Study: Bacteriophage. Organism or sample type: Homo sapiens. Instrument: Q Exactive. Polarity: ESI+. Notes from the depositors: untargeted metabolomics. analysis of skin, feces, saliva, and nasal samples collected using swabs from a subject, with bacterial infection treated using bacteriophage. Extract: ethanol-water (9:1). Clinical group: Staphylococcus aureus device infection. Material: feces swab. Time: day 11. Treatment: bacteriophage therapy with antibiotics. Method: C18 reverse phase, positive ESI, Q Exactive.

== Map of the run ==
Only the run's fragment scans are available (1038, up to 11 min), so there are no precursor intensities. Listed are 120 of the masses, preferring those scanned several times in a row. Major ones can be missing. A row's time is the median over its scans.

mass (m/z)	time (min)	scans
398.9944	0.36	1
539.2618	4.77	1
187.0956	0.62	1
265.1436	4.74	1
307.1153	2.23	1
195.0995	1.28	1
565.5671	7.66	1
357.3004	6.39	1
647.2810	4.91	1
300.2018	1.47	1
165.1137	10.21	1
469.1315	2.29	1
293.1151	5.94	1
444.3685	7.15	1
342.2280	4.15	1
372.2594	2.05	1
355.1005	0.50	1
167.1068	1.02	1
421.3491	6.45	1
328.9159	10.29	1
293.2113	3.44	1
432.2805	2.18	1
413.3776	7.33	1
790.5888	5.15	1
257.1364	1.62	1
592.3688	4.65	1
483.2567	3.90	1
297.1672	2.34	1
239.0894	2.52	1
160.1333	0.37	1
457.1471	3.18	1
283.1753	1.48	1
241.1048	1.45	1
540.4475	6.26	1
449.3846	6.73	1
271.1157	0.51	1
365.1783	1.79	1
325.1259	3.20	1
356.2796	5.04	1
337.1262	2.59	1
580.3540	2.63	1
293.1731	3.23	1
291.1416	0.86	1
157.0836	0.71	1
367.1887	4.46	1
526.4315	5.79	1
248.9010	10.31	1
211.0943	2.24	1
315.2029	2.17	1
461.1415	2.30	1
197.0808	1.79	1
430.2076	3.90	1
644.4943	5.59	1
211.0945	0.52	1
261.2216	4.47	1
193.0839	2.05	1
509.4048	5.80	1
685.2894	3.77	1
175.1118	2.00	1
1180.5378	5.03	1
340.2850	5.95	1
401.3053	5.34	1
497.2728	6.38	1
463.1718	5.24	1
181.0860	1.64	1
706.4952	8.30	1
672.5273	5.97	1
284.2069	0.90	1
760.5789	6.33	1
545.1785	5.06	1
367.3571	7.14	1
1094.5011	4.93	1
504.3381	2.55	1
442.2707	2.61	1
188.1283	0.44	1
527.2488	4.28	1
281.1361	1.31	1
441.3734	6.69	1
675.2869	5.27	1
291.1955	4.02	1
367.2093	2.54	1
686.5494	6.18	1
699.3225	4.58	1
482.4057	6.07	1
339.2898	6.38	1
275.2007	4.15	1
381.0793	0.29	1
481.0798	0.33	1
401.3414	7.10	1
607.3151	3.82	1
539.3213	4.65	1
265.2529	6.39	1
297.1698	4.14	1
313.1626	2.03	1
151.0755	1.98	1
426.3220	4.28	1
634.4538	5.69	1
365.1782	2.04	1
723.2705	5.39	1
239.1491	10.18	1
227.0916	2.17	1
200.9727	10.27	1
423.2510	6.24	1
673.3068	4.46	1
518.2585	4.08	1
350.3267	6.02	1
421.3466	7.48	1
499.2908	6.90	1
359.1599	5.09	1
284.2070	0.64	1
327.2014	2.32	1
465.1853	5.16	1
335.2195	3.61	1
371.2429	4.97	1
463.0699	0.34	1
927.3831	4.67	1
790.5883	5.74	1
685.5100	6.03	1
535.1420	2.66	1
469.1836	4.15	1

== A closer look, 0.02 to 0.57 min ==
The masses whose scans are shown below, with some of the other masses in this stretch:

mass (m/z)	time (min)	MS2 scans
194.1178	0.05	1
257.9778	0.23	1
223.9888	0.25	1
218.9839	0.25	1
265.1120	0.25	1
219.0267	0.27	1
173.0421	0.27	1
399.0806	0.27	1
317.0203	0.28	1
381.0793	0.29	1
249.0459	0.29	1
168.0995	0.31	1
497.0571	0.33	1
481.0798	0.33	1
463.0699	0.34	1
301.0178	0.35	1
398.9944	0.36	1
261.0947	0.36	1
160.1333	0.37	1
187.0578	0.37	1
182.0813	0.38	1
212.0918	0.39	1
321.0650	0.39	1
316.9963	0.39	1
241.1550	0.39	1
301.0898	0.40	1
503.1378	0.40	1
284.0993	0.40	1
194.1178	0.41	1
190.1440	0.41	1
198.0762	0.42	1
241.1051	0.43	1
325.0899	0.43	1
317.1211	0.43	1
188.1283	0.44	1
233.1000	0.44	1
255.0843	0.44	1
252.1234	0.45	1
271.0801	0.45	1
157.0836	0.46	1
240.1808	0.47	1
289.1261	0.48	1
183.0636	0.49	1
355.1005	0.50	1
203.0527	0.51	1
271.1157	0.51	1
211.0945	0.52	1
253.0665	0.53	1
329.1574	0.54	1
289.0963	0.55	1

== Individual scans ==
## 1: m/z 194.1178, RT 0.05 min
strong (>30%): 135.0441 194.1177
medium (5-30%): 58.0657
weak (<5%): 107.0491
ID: Ion C11H16NO2+, likely [M]+ of C11H16NO2; structure open.
Ranked candidates for C11H16NO2 [M]+: 52% (4-carboxyphenyl)methyl-trimethylazanium, C[N+](C)(C)Cc1ccc(C(=O)O)cc1 | 6% (3-carboxyphenyl)methyl-trimethylazanium, C[N+](C)(C)Cc1cccc(C(=O)O)c1 | 42% none of these
Annotated peaks: 58.0657 = C3H8N+ | 135.0441 = C8H7O2+ (loss of C3H9N) | 194.1177 = C11H16NO2+ precursor

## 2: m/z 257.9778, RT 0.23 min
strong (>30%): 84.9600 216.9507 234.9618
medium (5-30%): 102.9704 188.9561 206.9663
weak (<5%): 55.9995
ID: Reads as inorganic or metal-containing ion.

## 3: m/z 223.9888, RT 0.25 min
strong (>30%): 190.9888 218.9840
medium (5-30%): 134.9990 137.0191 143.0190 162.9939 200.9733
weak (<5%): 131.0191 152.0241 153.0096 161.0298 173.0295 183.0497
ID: Reads as metal adduct ion.

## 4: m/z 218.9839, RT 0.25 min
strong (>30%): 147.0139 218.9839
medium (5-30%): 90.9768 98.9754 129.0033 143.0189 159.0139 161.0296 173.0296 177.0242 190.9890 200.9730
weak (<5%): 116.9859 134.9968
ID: Reads as inorganic or metal-containing ion. This scan alone may not settle the call.

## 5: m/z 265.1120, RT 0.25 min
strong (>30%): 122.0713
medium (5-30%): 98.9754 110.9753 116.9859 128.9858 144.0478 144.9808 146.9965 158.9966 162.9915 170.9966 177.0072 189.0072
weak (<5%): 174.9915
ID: Ion formula C12H17N4OS+; adduct and structure open. Likely class: Diazines. This scan alone may not settle the call.
Annotated peaks: 122.0713 = C6H8N3+ | 144.0478 = C6H10NOS+

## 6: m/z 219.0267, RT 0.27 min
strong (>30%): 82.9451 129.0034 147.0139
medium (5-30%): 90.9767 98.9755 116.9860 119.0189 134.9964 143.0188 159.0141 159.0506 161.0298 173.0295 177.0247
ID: Ion formula probably C9H8NaO5+. Another ion of the same compound would help confirm this. Some main peaks are unassigned, so the spectrum may be mixed.

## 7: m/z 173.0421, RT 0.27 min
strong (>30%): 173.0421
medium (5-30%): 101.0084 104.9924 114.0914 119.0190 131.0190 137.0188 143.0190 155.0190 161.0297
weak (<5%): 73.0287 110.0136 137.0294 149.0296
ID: Low-mass fragments fit 73.0287 C3H5O2+. No formula scored well. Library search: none.

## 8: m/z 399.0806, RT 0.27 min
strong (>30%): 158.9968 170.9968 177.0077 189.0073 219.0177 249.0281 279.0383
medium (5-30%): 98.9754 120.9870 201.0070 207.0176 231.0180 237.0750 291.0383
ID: Reads as metal adduct ion.

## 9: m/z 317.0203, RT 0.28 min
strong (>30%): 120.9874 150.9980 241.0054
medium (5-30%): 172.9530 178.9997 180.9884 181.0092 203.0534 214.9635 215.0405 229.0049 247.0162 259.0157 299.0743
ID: Reads as metal adduct ion. This scan alone may not settle the call.

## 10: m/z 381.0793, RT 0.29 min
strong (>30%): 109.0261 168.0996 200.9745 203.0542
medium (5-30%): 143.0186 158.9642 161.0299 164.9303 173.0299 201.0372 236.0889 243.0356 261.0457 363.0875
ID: Reads as inorganic or metal-containing ion. This scan alone may not settle the call.

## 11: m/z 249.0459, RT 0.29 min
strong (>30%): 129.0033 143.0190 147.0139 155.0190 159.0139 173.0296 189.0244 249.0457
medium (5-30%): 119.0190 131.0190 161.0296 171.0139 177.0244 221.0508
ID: Precursor loses CO to 221.0508, C2H4O2 to 189.0244. No formula scored well. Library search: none.

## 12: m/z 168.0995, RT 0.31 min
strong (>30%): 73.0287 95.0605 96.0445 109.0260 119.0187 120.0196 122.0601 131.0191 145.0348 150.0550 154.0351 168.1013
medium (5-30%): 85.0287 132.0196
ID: Ion formula probably C9H14NO2+.

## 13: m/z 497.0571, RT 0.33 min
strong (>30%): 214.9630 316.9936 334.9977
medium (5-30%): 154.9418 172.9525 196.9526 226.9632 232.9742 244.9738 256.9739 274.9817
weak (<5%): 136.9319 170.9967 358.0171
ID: Reads as inorganic or metal-containing ion.

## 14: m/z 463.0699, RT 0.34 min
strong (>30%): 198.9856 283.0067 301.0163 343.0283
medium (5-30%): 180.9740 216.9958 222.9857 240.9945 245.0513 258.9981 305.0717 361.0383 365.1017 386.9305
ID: Precursor loses C6H10O5 to 301.0163, C6H12O6 to 283.0067. No formula scored well. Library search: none.

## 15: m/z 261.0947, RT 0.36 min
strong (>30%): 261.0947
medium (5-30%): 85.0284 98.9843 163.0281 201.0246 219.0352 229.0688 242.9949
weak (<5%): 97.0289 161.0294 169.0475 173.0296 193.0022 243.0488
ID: Ion formula probably C9H18NaO7+. The call may need more than this one scan.

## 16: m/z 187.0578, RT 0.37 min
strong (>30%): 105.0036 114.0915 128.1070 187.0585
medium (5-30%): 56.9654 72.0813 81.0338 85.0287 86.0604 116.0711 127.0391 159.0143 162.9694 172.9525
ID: Ion formula probably C6H12NaO5+. The call may need more than this one scan. Some main peaks are unassigned, so the spectrum may be mixed.

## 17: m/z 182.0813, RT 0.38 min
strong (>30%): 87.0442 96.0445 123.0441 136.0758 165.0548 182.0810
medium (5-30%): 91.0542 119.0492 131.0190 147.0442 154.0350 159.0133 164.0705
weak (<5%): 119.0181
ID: [M+H]+ of C9H11NO3, probably Tyrosine, NC(Cc1ccc(O)cc1)C(=O)O. Likely class: Carboxylic acids and derivatives.
Ranked candidates for C9H11NO3 [M+H]+: 89% Tyrosine, NC(Cc1ccc(O)cc1)C(=O)O | 11% none of these
Annotated peaks: 87.0442 = C4H7O2+ (loss of C5H5NO) | 91.0542 = C7H7+ benzyl/tropylium | 96.0445 = C5H6NO+ (loss of C4H6O2) | 119.0492 = C8H7O+ (loss of CH5NO2) | 123.0441 = C7H7O2+ (loss of C2H5NO) | 136.0758 = C8H10NO+ tyrosine immonium | 147.0442 = C9H7O2+ (loss of H2O + NH3) | 164.0705 = C9H10NO2+ (loss of H2O) | 165.0548 = C9H9O3+ (loss of NH3) | 182.0810 = C9H12NO3+ precursor

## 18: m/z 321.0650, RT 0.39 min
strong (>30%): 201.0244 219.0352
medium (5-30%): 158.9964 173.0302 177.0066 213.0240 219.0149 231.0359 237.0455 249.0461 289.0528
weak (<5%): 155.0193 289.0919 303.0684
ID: Tentative formulas, best first: C13H13N4O4S+, score 0.18. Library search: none.

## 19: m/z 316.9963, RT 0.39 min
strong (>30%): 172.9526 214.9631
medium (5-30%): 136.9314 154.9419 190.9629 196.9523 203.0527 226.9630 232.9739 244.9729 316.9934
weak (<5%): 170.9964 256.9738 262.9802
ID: Reads as inorganic or metal-containing ion.

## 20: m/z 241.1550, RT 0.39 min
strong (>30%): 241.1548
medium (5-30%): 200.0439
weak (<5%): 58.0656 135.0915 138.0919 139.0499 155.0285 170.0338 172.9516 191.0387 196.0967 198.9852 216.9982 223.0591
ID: Ion formula probably C12H21N2O3+.

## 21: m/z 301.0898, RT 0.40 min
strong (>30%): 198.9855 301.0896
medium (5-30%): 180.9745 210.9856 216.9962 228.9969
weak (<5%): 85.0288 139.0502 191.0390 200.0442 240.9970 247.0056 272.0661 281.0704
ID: Ion formula probably C11H18NaO8+. Another ion of the same compound would help confirm this.
Annotated peaks: 198.9855 = C5H4NaO7+ | 216.9962 = C5H6NaO8+ (loss of C6H12) | 301.0896 = C11H18NaO8+ precursor

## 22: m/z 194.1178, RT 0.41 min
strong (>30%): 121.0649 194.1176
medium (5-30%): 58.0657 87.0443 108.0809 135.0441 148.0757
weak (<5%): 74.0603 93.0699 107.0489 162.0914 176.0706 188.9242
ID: Ion C11H16NO2+, likely [M+H]+ of C11H15NO2; structure open.
Ranked candidates for C11H15NO2 [M+H]+: 6% 1-[2-(4-hydroxyphenyl)ethylamino]propan-2-one, CC(=O)CNCCc1ccc(O)cc1 | 5% N-[2-(4-hydroxyphenyl)ethyl]-N-methylacetamide, CC(=O)N(C)CCc1ccc(O)cc1 | 89% none of these
Annotated peaks: 58.0657 = C3H8N+ | 74.0603 = C3H8NO+ | 87.0443 = C4H7O2+ | 108.0809 = C7H10N+ (loss of C4H6O2) | 121.0649 = C8H9O+ (loss of C3H7NO) | 135.0441 = C8H7O2+ (loss of C3H9N) | 148.0757 = C9H10NO+ (loss of C2H6O) | 194.1176 = C11H16NO2+ precursor

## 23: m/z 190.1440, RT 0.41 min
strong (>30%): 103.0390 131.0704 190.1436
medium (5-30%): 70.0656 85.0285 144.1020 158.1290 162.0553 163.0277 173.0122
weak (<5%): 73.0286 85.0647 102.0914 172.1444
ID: Tentatively [(2R)-4-ethoxy-2-hydroxy-4-oxobutyl]-trimethylazanium, CCOC(=O)CC(O)C[N+](C)(C)C (C9H20NO3, [M]+).
Ranked candidates for C9H20NO3 [M]+: 67% [(2R)-4-ethoxy-2-hydroxy-4-oxobutyl]-trimethylazanium, CCOC(=O)CC(O)C[N+](C)(C)C | 33% none of these
Annotated peaks: 70.0656 = C4H8N+ | 73.0286 = C3H5O2+ | 85.0285 = C4H5O2+ | 85.0647 = C5H9O+ | 102.0914 = C5H12NO+ (loss of C4H8O2) | 103.0390 = C4H7O3+ (loss of C5H13N) | 131.0704 = C6H11O3+ (loss of C3H9N) | 144.1020 = C7H14NO2+ (loss of C2H6O) | 190.1436 = C9H20NO3+ precursor

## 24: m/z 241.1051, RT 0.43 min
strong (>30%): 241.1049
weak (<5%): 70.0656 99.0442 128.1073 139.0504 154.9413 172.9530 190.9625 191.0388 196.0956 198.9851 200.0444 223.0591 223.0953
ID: Precursor loses H2O to 223.0953. Low-mass fragments fit 99.0442 C5H7O2+, 70.0656 C4H8N+. Often a marker: 70.0656 (proline immonium); isomers are possible. No formula scored well. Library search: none.

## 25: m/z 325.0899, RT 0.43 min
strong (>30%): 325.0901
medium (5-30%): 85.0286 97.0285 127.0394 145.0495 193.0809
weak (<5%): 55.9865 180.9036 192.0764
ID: Ion formula probably C13H18NaO8+. Another ion of the same compound would help confirm this.
Annotated peaks: 85.0286 = C4H5O2+ | 97.0285 = C5H5O2+ | 127.0394 = C6H7O3+ | 145.0495 = C6H9O4+ | 325.0901 = C13H18NaO8+ precursor

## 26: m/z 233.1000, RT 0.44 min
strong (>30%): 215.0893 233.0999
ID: Ion formula probably C8H18NaO6+. This scan alone may not settle the call.
Annotated peaks: 215.0893 = C8H16NaO5+ (loss of H2O) | 233.0999 = C8H18NaO6+ precursor

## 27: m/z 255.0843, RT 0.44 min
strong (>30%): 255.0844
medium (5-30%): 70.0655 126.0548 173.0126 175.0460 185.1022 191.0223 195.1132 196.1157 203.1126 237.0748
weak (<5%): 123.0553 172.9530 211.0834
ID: Precursor loses H2O to 237.0748. Low-mass fragments fit 126.0548 C6H8NO2+, 123.0553 C6H7N2O+, 70.0655 C4H8N+. Often a marker: 70.0655 (proline immonium); isomers are possible. No formula scored well. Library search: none.

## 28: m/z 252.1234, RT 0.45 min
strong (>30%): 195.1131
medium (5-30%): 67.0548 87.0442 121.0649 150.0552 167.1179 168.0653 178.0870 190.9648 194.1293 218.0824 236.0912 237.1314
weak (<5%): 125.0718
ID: Ion formula probably C13H18NO4+. Some main peaks are unassigned, so the spectrum may be mixed.

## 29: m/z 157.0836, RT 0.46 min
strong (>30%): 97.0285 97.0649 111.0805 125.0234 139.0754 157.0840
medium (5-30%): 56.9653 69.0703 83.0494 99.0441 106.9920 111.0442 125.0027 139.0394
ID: Ion formula probably C6H14NaO3+. The call may need more than this one scan.

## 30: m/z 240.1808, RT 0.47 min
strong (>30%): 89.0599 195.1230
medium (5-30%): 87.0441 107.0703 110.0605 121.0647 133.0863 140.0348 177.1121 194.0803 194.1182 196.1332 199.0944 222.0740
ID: Ion C10H26NO5+, likely [M+NH4]+ of C10H22O5; structure open. Likely class: Organooxygen compounds.
Ranked candidates for C10H22O5 [M+NH4]+: 43% 3,6,9,12-Tetraoxatetradecan-1-ol, CCOCCOCCOCCOCCO | 57% none of these
Annotated peaks: 87.0441 = C4H7O2+ | 89.0599 = C4H9O2+ | 107.0703 = C4H11O3+ | 121.0647 = C8H9O+ | 177.1121 = C8H17O4+ | 195.1230 = C8H19O5+ (loss of C2H7N)

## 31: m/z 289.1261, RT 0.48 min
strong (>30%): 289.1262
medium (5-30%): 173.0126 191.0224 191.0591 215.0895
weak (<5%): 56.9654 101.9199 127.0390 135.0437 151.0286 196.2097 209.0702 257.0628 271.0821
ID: No formula scored well. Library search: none.

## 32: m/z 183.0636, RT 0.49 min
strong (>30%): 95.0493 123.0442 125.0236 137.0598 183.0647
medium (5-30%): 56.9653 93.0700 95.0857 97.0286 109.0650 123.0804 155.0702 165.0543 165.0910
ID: Ion C9H11O4+, likely [M+H]+ of C9H10O4; structure open.
Annotated peaks: 93.0700 = C7H9+ (loss of C2H2O4) | 95.0493 = C6H7O+ (loss of C3H4O3) | 95.0857 = C7H11+ (loss of C2O4) | 97.0286 = C5H5O2+ (loss of C4H6O2) | 109.0650 = C7H9O+ (loss of C2H2O3) | 123.0442 = C7H7O2+ (loss of C2H4O2) | 125.0236 = C6H5O3+ (loss of C3H6O) | 137.0598 = C8H9O2+ (loss of CH2O2) | 155.0702 = C8H11O3+ (loss of CO) | 165.0543 = C9H9O3+ (loss of H2O) | 183.0647 = C9H11O4+ precursor

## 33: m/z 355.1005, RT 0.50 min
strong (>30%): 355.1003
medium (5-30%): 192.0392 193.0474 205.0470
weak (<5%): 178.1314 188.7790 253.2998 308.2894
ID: Ion C14H20NaO9+, likely [M+Na]+ of C14H20O9; structure open.
Ranked candidates for C14H20O9 [M+Na]+: 22% Koaburaside, COc1cc(OC2OC(CO)C(O)C(O)C2O)cc(OC)c1O | 9% COc1ccc(O)c(OC2OC(CO)C(O)C(O)C2O)c1OC | 8% COc1c(OC2OC(CO)C(O)C(O)C2O)ccc(CO)c1O | 61% none of these
Annotated peaks: 192.0392 = C8H9NaO4+• | 193.0474 = C8H10NaO4+ | 205.0470 = C9H10NaO4+ | 355.1003 = C14H20NaO9+ precursor

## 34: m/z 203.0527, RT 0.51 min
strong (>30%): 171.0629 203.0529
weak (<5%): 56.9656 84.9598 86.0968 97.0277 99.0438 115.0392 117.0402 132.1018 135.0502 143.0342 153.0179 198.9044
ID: Ion C6H12NaO6+, likely [M+Na]+ of C6H12O6; structure open.

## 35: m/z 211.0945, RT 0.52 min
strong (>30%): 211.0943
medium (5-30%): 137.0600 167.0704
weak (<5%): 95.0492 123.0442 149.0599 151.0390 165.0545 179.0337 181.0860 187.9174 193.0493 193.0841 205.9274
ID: Ion formula probably C9H16NaO4+.

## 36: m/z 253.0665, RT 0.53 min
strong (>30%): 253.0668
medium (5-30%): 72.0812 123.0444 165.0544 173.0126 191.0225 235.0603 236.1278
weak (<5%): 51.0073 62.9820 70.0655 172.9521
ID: Low-mass fragments fit 72.0812 C4H10N+, 70.0655 C4H8N+. Often a marker: 70.0655 (proline immonium); isomers are possible. No formula scored well. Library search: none.

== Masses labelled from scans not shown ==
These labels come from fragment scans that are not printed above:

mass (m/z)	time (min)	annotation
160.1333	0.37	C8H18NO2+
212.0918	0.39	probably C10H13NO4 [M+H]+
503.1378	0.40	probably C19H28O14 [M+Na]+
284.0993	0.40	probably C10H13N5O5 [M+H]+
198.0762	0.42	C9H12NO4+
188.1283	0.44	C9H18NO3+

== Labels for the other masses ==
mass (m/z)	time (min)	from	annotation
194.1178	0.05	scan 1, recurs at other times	probably C11H16NO2 [M]+ (perhaps background, or a peak's tail)
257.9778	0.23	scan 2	probably an inorganic or metal-containing ion
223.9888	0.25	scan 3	probably a metal adduct ion
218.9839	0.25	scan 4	probably an inorganic or metal-containing ion
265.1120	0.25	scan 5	probably C12H17N4OS+
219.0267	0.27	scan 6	tentatively C9H8NaO5+ (the spectrum may be mixed)
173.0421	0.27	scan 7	unlabelled
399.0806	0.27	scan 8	probably a metal adduct ion
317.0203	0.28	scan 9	probably a metal adduct ion
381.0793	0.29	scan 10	probably an inorganic or metal-containing ion
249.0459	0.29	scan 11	unlabelled
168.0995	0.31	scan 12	tentatively C9H14NO2+
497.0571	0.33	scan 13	probably an inorganic or metal-containing ion
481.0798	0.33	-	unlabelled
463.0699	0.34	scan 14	unlabelled
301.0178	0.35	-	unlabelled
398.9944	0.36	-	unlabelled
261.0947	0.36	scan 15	tentatively C9H18NaO7+
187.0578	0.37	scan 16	tentatively C6H12NaO5+ (the spectrum may be mixed)
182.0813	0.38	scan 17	likely Tyrosine, C9H11NO3 [M+H]+
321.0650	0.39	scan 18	unlabelled
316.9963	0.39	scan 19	probably an inorganic or metal-containing ion
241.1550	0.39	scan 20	tentatively C12H21N2O3+
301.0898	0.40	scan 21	tentatively C11H18NaO8+
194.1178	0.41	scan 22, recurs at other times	probably C11H15NO2 [M+H]+ (perhaps background, or a peak's tail)
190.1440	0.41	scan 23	tentatively [(2R)-4-ethoxy-2-hydroxy-4-oxobutyl]-trimethylazanium, C9H20NO3 [M]+
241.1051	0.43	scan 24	unlabelled
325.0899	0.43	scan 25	tentatively C13H18NaO8+
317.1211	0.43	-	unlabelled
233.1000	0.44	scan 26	tentatively C8H18NaO6+
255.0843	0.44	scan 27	unlabelled
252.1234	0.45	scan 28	tentatively C13H18NO4+ (the spectrum may be mixed)
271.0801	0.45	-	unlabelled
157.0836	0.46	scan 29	tentatively C6H14NaO3+
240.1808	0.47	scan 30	probably C10H22O5 [M+NH4]+
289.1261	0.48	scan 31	unlabelled
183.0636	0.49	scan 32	probably C9H10O4 [M+H]+
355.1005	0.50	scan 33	probably C14H20O9 [M+Na]+
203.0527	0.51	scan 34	probably C6H12O6 [M+Na]+
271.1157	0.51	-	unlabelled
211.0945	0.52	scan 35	tentatively C9H16NaO4+
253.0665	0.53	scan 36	unlabelled
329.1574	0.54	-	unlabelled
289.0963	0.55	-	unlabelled